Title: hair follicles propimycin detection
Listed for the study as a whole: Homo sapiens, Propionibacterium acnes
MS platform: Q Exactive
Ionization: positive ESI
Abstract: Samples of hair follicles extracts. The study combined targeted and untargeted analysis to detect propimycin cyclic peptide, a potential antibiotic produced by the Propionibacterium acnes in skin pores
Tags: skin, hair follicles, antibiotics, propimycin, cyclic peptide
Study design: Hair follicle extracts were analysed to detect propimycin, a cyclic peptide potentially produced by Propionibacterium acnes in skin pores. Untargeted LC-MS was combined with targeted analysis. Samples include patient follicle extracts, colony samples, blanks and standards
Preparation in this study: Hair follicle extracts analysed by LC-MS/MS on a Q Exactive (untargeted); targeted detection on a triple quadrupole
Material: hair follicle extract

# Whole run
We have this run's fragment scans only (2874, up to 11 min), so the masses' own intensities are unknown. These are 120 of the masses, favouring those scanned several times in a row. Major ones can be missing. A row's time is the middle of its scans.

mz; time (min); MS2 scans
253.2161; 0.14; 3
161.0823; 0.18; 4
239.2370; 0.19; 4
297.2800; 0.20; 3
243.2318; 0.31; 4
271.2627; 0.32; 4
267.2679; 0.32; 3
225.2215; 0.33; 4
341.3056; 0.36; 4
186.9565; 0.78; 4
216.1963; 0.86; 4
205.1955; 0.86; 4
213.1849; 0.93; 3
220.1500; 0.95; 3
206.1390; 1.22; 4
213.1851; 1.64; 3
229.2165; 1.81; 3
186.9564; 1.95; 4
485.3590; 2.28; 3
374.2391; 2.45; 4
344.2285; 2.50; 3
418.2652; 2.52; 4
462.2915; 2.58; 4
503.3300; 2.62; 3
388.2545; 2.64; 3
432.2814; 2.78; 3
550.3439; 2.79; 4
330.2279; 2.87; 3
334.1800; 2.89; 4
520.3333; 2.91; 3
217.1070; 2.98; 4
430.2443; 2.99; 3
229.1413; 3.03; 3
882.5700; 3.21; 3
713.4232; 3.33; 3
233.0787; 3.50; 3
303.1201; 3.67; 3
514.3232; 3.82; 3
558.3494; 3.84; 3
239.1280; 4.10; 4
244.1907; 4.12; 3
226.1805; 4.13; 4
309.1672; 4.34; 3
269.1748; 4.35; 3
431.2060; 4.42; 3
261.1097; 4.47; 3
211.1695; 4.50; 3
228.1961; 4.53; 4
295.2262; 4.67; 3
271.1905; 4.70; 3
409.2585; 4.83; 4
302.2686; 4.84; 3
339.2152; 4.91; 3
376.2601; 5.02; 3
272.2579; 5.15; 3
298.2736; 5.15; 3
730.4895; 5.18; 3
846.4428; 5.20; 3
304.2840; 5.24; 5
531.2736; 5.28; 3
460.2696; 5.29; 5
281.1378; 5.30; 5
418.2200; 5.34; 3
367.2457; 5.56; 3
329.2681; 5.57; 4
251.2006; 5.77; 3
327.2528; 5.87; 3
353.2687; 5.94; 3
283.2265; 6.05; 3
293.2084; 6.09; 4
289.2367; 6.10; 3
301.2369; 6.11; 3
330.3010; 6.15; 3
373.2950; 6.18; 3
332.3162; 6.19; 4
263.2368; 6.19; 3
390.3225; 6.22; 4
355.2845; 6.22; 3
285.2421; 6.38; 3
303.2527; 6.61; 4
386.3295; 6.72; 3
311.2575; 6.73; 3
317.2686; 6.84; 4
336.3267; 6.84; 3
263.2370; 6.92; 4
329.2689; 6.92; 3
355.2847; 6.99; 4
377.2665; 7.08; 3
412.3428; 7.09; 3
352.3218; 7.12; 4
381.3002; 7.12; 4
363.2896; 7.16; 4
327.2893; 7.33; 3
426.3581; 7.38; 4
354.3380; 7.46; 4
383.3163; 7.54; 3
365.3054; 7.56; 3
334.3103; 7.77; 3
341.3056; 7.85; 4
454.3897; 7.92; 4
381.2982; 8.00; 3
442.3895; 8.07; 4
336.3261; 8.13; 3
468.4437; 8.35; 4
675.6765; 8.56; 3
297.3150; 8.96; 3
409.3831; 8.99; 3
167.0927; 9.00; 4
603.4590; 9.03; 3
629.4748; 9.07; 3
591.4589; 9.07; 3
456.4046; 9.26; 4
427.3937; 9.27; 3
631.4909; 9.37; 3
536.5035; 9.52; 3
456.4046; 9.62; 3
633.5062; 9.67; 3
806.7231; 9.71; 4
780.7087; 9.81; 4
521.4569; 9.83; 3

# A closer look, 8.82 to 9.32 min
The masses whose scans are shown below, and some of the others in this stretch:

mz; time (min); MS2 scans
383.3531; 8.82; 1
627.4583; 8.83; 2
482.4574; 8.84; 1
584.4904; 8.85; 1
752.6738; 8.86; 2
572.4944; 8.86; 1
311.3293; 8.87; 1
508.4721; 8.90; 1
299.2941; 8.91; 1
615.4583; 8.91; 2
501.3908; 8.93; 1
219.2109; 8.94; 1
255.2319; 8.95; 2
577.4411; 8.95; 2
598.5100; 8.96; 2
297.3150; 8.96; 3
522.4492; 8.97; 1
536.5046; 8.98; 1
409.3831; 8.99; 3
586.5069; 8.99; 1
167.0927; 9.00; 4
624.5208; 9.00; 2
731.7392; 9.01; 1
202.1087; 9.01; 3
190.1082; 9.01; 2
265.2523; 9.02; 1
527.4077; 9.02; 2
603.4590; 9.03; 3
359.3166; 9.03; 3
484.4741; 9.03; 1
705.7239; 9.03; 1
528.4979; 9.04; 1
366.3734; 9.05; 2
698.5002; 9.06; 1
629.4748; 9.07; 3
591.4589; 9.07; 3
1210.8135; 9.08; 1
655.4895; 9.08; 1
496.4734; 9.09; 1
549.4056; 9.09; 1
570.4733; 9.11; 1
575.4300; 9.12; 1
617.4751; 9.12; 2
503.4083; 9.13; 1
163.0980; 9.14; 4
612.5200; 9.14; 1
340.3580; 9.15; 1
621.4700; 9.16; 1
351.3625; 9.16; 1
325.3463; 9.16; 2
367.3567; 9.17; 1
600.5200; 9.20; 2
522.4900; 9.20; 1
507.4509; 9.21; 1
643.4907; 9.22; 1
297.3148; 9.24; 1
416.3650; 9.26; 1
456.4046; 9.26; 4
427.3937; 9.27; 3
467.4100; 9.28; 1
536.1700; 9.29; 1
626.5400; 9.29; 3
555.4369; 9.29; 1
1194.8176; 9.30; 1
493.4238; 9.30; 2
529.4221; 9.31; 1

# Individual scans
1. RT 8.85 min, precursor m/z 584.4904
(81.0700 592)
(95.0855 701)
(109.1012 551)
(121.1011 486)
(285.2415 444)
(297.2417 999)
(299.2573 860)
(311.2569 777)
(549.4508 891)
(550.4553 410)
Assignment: Composition C34H66NO6+; not identified further.
Assigned peaks:
  81.0700 = C6H9+
  95.0855 = C7H11+
  109.1012 = C8H13+
  285.2415 = C17H33O3+
  297.2417 = C18H33O3+
  299.2573 = C18H35O3+
  311.2569 = C19H35O3+
  549.4508 = C34H61O5+ (H2O + NH3 lost)

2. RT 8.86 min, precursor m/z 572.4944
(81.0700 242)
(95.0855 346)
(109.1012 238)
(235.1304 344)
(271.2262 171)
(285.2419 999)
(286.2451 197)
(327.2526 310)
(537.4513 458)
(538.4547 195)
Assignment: Low-mass fragments fit 109.1012 C8H13+, 95.0855 C7H11+, 81.0700 C6H9+.

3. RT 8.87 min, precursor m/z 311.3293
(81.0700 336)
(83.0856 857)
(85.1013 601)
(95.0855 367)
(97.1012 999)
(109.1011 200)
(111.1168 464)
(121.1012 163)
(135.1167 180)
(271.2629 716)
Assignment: Ion formula probably C21H43O+. This scan alone may not settle the call.
Assigned peaks:
  81.0700 = C6H9+
  83.0856 = C6H11+
  85.1013 = C6H13+
  95.0855 = C7H11+
  97.1012 = C7H13+
  109.1011 = C8H13+
  111.1168 = C8H15+

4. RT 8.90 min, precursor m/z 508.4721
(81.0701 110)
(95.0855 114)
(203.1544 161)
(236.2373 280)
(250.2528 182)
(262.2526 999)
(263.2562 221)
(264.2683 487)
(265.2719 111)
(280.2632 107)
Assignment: Lipid: Cer 32:2;O2 (C32H61NO3, [M+H]+).
Assigned peaks:
  81.0701 = C6H9+
  95.0855 = C7H11+
  236.2373 = C16H30N+
  250.2528 = C17H32N+
  262.2526 = C18H32N+
  264.2683 = C18H34N+
  280.2632 = C18H34NO+

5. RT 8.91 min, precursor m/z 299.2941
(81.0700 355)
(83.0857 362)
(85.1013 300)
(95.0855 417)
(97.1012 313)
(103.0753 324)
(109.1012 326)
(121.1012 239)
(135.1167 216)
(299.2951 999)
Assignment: Composition C19H39O2+; not identified further. Class: Fatty Acyls.
Assigned peaks:
  81.0700 = C6H9+
  83.0857 = C6H11+
  85.1013 = C6H13+
  95.0855 = C7H11+
  97.1012 = C7H13+
  103.0753 = C5H11O2+
  109.1012 = C8H13+
  299.2951 = C19H39O2+ (precursor)

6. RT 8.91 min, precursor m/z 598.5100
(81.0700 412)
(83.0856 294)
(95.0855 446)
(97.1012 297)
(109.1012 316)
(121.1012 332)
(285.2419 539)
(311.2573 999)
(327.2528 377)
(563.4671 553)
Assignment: Low-mass fragments fit 109.1012 C8H13+, 97.1012 C7H13+, 95.0855 C7H11+, 83.0856 C6H11+, 81.0700 C6H9+.

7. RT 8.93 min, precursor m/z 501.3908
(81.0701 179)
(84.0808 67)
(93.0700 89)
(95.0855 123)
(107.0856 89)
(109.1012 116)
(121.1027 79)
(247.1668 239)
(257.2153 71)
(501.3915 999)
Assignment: Low-mass fragments fit 109.1012 C8H13+, 107.0856 C8H11+, 95.0855 C7H11+, 93.0700 C7H9+, 84.0808 C5H10N+, 81.0701 C6H9+.

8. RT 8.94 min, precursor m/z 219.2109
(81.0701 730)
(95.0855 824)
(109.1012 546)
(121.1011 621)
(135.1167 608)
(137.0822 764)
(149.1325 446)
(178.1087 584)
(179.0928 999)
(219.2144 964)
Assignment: Low-mass fragments fit 109.1012 C8H13+, 95.0855 C7H11+, 81.0701 C6H9+.

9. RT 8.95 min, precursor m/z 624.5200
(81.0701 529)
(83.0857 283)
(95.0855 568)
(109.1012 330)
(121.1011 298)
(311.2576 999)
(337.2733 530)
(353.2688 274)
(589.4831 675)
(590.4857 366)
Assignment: Composition C37H70NO6+; not identified further. Class: Glycerolipids.
Assigned peaks:
  81.0701 = C6H9+
  83.0857 = C6H11+
  95.0855 = C7H11+
  109.1012 = C8H13+
  311.2576 = C19H35O3+
  337.2733 = C21H37O3+
  353.2688 = C21H37O4+
  589.4831 = C37H65O5+ (H2O + NH3 lost)

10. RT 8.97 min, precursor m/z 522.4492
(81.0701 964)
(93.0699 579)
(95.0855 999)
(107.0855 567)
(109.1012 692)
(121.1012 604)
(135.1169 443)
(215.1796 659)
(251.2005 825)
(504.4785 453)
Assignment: Low-mass fragments fit 109.1012 C8H13+, 107.0855 C8H11+, 95.0855 C7H11+, 93.0699 C7H9+, 81.0701 C6H9+. Ranked ion formulas (unconfirmed): C32H60NO4+, score 0.27.

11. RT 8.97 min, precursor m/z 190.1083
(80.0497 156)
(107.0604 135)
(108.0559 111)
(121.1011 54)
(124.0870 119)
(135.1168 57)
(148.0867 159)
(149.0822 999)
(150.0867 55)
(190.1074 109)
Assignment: Composition C9H12N5+; not identified further.
Assigned peaks:
  80.0497 = C5H6N+
  107.0604 = C6H7N2+ (C3H5N3 lost)
  108.0559 = C5H6N3+ (C4H6N2 lost)
  124.0870 = C6H10N3+ (C3H2N2 lost)
  148.0867 = C8H10N3+ (CH2N2 lost)
  149.0822 = C7H9N4+ (C2H3N lost)
  190.1074 = C9H12N5+ (precursor)

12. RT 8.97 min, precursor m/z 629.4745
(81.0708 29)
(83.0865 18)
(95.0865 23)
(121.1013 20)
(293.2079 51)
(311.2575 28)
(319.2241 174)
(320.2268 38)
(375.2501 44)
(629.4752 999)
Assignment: Ion formula probably C37H66NaO6+.
Assigned peaks:
  81.0708 = C6H9+
  83.0865 = C6H11+
  95.0865 = C7H11+
  293.2079 = C16H30NaO3+
  319.2241 = C18H32NaO3+
  375.2501 = C21H36NaO4+
  629.4752 = C37H66NaO6+ (precursor)

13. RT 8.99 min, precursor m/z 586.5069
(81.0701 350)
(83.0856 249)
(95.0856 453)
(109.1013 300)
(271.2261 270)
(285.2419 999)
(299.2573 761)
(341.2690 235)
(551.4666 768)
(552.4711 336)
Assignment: Ion formula probably C34H68NO6+. Another ion of the same compound would help confirm this.
Assigned peaks:
  81.0701 = C6H9+
  83.0856 = C6H11+
  95.0856 = C7H11+
  109.1013 = C8H13+
  271.2261 = C16H31O3+
  285.2419 = C17H33O3+
  299.2573 = C18H35O3+
  341.2690 = C20H37O4+
  551.4666 = C34H63O5+ (H2O + NH3 lost)

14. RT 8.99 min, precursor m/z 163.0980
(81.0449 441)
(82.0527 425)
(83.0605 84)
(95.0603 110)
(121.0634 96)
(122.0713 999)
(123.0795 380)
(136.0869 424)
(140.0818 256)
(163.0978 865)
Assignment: Composition C8H11N4+; not identified further.
Assigned peaks:
  81.0449 = C4H5N2+ (C4H6N2 lost)
  83.0605 = C4H7N2+ (C4H4N2 lost)
  95.0603 = C5H7N2+ (C3H4N2 lost)
  122.0713 = C6H8N3+ (C2H3N lost)
  123.0795 = C6H9N3+•
  136.0869 = C7H10N3+ (HCN lost)
  163.0978 = C8H11N4+ (precursor)

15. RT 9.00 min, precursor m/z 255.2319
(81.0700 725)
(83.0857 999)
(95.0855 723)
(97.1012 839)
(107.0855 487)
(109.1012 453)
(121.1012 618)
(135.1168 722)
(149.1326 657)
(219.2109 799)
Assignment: Composition C16H31O2+; not identified further. Class: Fatty Acyls.
Assigned peaks:
  81.0700 = C6H9+
  83.0857 = C6H11+
  95.0855 = C7H11+
  97.1012 = C7H13+
  107.0855 = C8H11+
  109.1012 = C8H13+
  219.2109 = C16H27+ (2 H2O lost)

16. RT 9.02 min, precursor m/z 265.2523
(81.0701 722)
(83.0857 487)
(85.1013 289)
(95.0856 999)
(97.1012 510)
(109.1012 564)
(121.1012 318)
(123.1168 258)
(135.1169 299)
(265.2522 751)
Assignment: Composition C18H33O+; not identified further.
Assigned peaks:
  81.0701 = C6H9+
  83.0857 = C6H11+
  85.1013 = C6H13+
  95.0856 = C7H11+
  97.1012 = C7H13+
  109.1012 = C8H13+
  265.2522 = C18H33O+ (precursor)

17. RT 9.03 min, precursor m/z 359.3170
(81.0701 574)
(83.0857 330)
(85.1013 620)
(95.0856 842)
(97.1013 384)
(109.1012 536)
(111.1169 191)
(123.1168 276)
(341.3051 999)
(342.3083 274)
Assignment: C21H42O4, [M+H]+: MG 18:0 or an isomer (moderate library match).
Assigned peaks:
  81.0701 = C6H9+
  83.0857 = C6H11+
  85.1013 = C6H13+
  95.0856 = C7H11+
  97.1013 = C7H13+
  109.1012 = C8H13+
  111.1169 = C8H15+
  341.3051 = C21H41O3+ (H2O lost)

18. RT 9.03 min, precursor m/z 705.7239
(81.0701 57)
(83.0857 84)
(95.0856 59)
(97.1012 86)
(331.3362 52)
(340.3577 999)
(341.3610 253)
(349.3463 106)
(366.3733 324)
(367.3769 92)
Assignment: Ion formula probably C46H93N2O2+.
Assigned peaks:
  81.0701 = C6H9+
  83.0857 = C6H11+
  95.0856 = C7H11+
  97.1012 = C7H13+
  331.3362 = C24H43+
  340.3577 = C22H46NO+
  349.3463 = C24H45O+
  366.3733 = C24H48NO+
Chance of each structure:
  CCCCCCCCCCCCCCCCCCCCCC(=O)NC(C)[N+](C)(C)C(=O)CCCCCCCCCCCCCCCCCCC as [M]+ (in silico) 12%
  N-[1-(docosanoylamino)ethyl]docosanamide, CCCCCCCCCCCCCCCCCCCCCC(=O)NC(C)NC(=O)CCCCCCCCCCCCCCCCCCCCC as [M+H]+ 10%
  not listed 78%

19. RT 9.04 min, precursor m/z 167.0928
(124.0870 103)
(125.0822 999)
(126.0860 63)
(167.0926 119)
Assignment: Likely formula C7H10N4O ([M+H]+, ion C7H11N4O+).
Assigned peaks:
  124.0870 = C6H10N3+ (HNCO lost)
  125.0822 = C5H9N4+ (C2H2O lost)
  167.0926 = C7H11N4O+ (precursor)
Chance of each structure for C7H10N4O [M+H]+:
  CC(=O)Nc1nc(C)nc(C)n1 (in silico) 6%
  CC(=O)Nc1nnc(C)c(C)n1 (in silico) 5%
  N-[6-(methylamino)pyrimidin-4-yl]acetamide, CNc1cc(NC(C)=O)ncn1 4%
  not listed 85%

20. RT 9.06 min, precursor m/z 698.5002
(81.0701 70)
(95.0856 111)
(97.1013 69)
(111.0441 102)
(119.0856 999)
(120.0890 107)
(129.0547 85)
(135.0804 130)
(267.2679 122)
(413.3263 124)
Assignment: Tentatively CCCCCCCCCCCCCCCCCC(=O)OCC(O)C1OC(c2ccc(C)c(C)c2)OC2COC(c3ccc(C)c(C)c3)OC21 or a related isomer (C42H64O7, [M+NH4]+).
Assigned peaks:
  81.0701 = C6H9+
  95.0856 = C7H11+
  97.1013 = C7H13+
  111.0441 = C6H7O2+
  119.0856 = C9H11+
  129.0547 = C6H9O3+
  135.0804 = C9H11O+
  267.2679 = C18H35O+
  413.3263 = C24H45O5+

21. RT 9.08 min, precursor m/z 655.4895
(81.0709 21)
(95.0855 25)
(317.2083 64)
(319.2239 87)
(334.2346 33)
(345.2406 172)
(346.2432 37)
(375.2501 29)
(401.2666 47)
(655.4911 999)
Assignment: Low-mass fragments fit 95.0855 C7H11+, 81.0709 C6H9+.

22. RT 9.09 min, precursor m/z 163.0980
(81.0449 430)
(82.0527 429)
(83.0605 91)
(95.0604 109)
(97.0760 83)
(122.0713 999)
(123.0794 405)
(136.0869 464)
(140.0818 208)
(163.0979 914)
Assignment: Composition C8H11N4+; not identified further.
Assigned peaks:
  81.0449 = C4H5N2+ (C4H6N2 lost)
  83.0605 = C4H7N2+ (C4H4N2 lost)
  95.0604 = C5H7N2+ (C3H4N2 lost)
  97.0760 = C5H9N2+ (C3H2N2 lost)
  122.0713 = C6H8N3+ (C2H3N lost)
  123.0794 = C6H9N3+•
  136.0869 = C7H10N3+ (HCN lost)
  163.0979 = C8H11N4+ (precursor)

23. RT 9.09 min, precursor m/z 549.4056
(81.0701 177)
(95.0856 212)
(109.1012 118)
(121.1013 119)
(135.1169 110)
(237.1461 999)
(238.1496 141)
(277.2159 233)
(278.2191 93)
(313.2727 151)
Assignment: Low-mass fragments fit 109.1012 C8H13+, 95.0856 C7H11+, 81.0701 C6H9+.

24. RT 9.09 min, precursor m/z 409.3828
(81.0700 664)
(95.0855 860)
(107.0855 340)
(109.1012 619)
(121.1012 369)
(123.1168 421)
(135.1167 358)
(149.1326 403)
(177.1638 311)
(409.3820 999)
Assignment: Composition C30H49+; not identified further. This scan alone may not settle the call.
Assigned peaks:
  81.0700 = C6H9+
  95.0855 = C7H11+
  107.0855 = C8H11+
  109.1012 = C8H13+
  177.1638 = C13H21+
  409.3820 = C30H49+ (precursor)

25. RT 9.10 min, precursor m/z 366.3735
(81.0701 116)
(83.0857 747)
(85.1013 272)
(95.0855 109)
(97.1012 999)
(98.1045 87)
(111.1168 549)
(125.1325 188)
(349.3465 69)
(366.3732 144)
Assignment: Composition C24H48NO+; not identified further.
Assigned peaks:
  81.0701 = C6H9+
  83.0857 = C6H11+
  85.1013 = C6H13+
  95.0855 = C7H11+
  97.1012 = C7H13+
  111.1168 = C8H15+
  125.1325 = C9H17+
  349.3465 = C24H45O+ (NH3 lost)
  366.3732 = C24H48NO+ (precursor)

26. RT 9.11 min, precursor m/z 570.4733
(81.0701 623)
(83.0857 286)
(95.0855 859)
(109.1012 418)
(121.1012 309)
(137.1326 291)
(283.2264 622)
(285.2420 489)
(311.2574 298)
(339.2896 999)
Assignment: Ion formula probably C33H64NO6+.
Assigned peaks:
  81.0701 = C6H9+
  83.0857 = C6H11+
  95.0855 = C7H11+
  109.1012 = C8H13+
  137.1326 = C10H17+
  283.2264 = C17H31O3+
  285.2420 = C17H33O3+
  311.2574 = C19H35O3+
  339.2896 = C21H39O3+

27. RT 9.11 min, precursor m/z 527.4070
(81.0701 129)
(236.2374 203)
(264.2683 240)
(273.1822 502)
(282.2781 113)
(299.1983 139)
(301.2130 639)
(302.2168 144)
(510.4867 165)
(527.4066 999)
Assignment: Tentatively CCC=CCC=CCC=CCCCCCCCC(=O)OC(CCCCCCCC)CCCCC(=O)O or a related isomer (C32H56O4, [M+Na]+). Class: Fatty Acyls.
Assigned peaks:
  81.0701 = C6H9+
  273.1822 = C16H26NaO2+
  299.1983 = C18H28NaO2+
  301.2130 = C18H30NaO2+
  527.4066 = C32H56NaO4+ (precursor)

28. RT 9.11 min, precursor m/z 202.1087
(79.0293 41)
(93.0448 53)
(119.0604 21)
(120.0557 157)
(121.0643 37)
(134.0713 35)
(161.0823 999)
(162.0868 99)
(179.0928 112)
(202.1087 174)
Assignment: Composition C10H12N5+; not identified further.
Assigned peaks:
  79.0293 = C4H3N2+
  93.0448 = C5H5N2+
  120.0557 = C6H6N3+ (C4H6N2 lost)
  161.0823 = C8H9N4+ (C2H3N lost)
  202.1087 = C10H12N5+ (precursor)

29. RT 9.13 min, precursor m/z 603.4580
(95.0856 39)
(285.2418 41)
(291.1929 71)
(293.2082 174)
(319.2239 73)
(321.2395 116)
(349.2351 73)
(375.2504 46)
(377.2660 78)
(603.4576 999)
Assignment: Ion formula probably C35H64NaO6+.
Assigned peaks:
  95.0856 = C7H11+
  285.2418 = C17H33O3+
  291.1929 = C16H28NaO3+
  293.2082 = C16H30NaO3+
  319.2239 = C18H32NaO3+
  321.2395 = C18H34NaO3+
  349.2351 = C19H34NaO4+
  375.2504 = C21H36NaO4+
  377.2660 = C21H38NaO4+
  603.4576 = C35H64NaO6+ (precursor)

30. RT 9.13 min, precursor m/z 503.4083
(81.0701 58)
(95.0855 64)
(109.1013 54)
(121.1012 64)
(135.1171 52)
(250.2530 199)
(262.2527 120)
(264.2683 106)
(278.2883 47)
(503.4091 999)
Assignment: Low-mass fragments fit 109.1013 C8H13+, 95.0855 C7H11+, 81.0701 C6H9+.

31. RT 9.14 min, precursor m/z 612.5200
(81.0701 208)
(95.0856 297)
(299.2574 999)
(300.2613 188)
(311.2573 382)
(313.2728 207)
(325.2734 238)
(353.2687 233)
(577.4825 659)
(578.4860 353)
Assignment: Ion formula probably C36H70NO6+.
Assigned peaks:
  81.0701 = C6H9+
  95.0856 = C7H11+
  299.2574 = C18H35O3+
  311.2573 = C19H35O3+
  313.2728 = C19H37O3+
  325.2734 = C20H37O3+
  353.2687 = C21H37O4+
  577.4825 = C36H65O5+ (H2O + NH3 lost)

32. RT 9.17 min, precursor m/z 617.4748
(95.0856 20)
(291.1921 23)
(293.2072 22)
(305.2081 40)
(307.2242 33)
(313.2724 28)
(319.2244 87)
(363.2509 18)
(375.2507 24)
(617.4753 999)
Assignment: Ion formula probably C36H66NaO6+.
Assigned peaks:
  95.0856 = C7H11+
  291.1921 = C16H28NaO3+
  293.2072 = C16H30NaO3+
  305.2081 = C17H30NaO3+
  307.2242 = C17H32NaO3+
  313.2724 = C19H37O3+
  319.2244 = C18H32NaO3+
  363.2509 = C20H36NaO4+
  375.2507 = C21H36NaO4+
  617.4753 = C36H66NaO6+ (precursor)

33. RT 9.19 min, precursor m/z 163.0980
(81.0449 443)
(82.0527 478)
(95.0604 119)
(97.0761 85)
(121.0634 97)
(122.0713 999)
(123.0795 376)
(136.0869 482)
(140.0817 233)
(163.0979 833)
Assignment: Composition C8H11N4+; not identified further.
Assigned peaks:
  81.0449 = C4H5N2+ (C4H6N2 lost)
  95.0604 = C5H7N2+ (C3H4N2 lost)
  97.0761 = C5H9N2+ (C3H2N2 lost)
  122.0713 = C6H8N3+ (C2H3N lost)
  123.0795 = C6H9N3+•
  136.0869 = C7H10N3+ (HCN lost)
  163.0979 = C8H11N4+ (precursor)

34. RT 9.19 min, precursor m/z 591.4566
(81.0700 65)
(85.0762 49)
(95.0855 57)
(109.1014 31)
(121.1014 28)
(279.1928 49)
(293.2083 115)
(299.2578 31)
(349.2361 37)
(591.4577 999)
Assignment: Ion formula probably C34H64NaO6+.
Assigned peaks:
  81.0700 = C6H9+
  95.0855 = C7H11+
  109.1014 = C8H13+
  279.1928 = C15H28NaO3+
  293.2083 = C16H30NaO3+
  299.2578 = C18H35O3+
  349.2361 = C19H34NaO4+
  591.4577 = C34H64NaO6+ (precursor)

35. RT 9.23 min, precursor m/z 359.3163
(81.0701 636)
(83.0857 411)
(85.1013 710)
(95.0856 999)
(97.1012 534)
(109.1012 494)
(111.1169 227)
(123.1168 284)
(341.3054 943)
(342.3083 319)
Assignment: Level 3: C21H42O4 | [M+H]+ | MG 18:0 or isomer.
Assigned peaks:
  81.0701 = C6H9+
  83.0857 = C6H11+
  85.1013 = C6H13+
  95.0856 = C7H11+
  97.1012 = C7H13+
  109.1012 = C8H13+
  111.1169 = C8H15+
  341.3054 = C21H41O3+ (H2O lost)

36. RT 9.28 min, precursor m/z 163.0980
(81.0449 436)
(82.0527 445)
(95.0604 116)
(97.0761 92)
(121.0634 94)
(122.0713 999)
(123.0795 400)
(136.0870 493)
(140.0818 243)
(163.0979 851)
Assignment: Composition C8H11N4+; not identified further.
Assigned peaks:
  81.0449 = C4H5N2+ (C4H6N2 lost)
  95.0604 = C5H7N2+ (C3H4N2 lost)
  97.0761 = C5H9N2+ (C3H2N2 lost)
  122.0713 = C6H8N3+ (C2H3N lost)
  123.0795 = C6H9N3+•
  136.0870 = C7H10N3+ (HCN lost)
  163.0979 = C8H11N4+ (precursor)

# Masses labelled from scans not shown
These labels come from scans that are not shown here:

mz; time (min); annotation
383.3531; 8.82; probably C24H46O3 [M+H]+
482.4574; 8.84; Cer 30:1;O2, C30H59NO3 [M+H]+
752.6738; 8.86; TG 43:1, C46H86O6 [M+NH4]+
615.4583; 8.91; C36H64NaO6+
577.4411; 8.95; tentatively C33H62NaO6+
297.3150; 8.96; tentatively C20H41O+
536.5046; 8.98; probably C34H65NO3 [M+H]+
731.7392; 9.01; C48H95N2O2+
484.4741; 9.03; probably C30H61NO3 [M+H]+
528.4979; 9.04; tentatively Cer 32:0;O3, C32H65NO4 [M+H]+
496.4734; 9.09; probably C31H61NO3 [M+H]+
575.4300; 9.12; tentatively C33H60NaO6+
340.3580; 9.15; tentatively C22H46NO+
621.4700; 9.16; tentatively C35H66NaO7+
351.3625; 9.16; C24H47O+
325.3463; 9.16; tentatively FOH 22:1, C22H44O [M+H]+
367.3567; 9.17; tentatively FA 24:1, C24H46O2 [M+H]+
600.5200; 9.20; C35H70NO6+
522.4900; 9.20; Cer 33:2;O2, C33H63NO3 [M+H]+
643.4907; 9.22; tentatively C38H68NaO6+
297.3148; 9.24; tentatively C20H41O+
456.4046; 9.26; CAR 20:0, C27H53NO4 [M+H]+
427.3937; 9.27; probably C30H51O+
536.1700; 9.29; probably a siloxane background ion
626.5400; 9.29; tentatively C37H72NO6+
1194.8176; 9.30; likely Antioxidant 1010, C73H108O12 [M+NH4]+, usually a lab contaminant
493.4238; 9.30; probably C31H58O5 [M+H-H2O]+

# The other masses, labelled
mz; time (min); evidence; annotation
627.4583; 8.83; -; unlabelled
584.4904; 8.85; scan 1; C34H66NO6+
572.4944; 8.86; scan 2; unlabelled
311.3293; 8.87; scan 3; tentatively C21H43O+
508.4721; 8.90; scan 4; Cer 32:2;O2, C32H61NO3 [M+H]+
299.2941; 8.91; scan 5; C19H39O2+
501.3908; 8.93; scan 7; unlabelled
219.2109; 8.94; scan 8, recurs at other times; unlabelled (perhaps background, or a peak's tail)
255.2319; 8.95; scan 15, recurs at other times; C16H31O2+ (perhaps background, or a peak's tail)
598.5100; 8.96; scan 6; unlabelled
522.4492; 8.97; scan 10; unlabelled
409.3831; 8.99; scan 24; probably C30H49+
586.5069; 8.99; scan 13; tentatively C34H68NO6+
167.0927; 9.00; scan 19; probably C7H10N4O [M+H]+
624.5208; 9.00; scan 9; C37H70NO6+
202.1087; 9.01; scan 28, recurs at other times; C10H12N5+ (perhaps background, or a peak's tail)
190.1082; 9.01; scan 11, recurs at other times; C9H12N5+ (perhaps background, or a peak's tail)
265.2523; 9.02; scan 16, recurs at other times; C18H33O+ (perhaps background, or a peak's tail)
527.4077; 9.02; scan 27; tentatively CCC=CCC=CCC=CCCCCCCCC(=O)OC(CCCCCCCC)CCCCC(=O)O or an isomer, C32H56O4 [M+Na]+
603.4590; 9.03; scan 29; tentatively C35H64NaO6+
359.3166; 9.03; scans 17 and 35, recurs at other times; tentatively MG 18:0 or an isomer, C21H42O4 [M+H]+ (perhaps background, or a peak's tail)
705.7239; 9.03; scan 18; tentatively C46H93N2O2+
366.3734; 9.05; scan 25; C24H48NO+
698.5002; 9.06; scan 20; tentatively CCCCCCCCCCCCCCCCCC(=O)OCC(O)C1OC(c2ccc(C)c(C)c2)OC2COC(c3ccc(C)c(C)c3)OC21 or an isomer, C42H64O7 [M+NH4]+
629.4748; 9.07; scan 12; tentatively C37H66NaO6+
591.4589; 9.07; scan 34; tentatively C34H64NaO6+
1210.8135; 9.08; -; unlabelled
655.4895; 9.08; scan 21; unlabelled
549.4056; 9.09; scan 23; unlabelled
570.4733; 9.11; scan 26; tentatively C33H64NO6+
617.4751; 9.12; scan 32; tentatively C36H66NaO6+
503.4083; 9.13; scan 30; unlabelled
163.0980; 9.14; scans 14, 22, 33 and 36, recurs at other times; C8H11N4+ (perhaps background, or a peak's tail)
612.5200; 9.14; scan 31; tentatively C36H70NO6+
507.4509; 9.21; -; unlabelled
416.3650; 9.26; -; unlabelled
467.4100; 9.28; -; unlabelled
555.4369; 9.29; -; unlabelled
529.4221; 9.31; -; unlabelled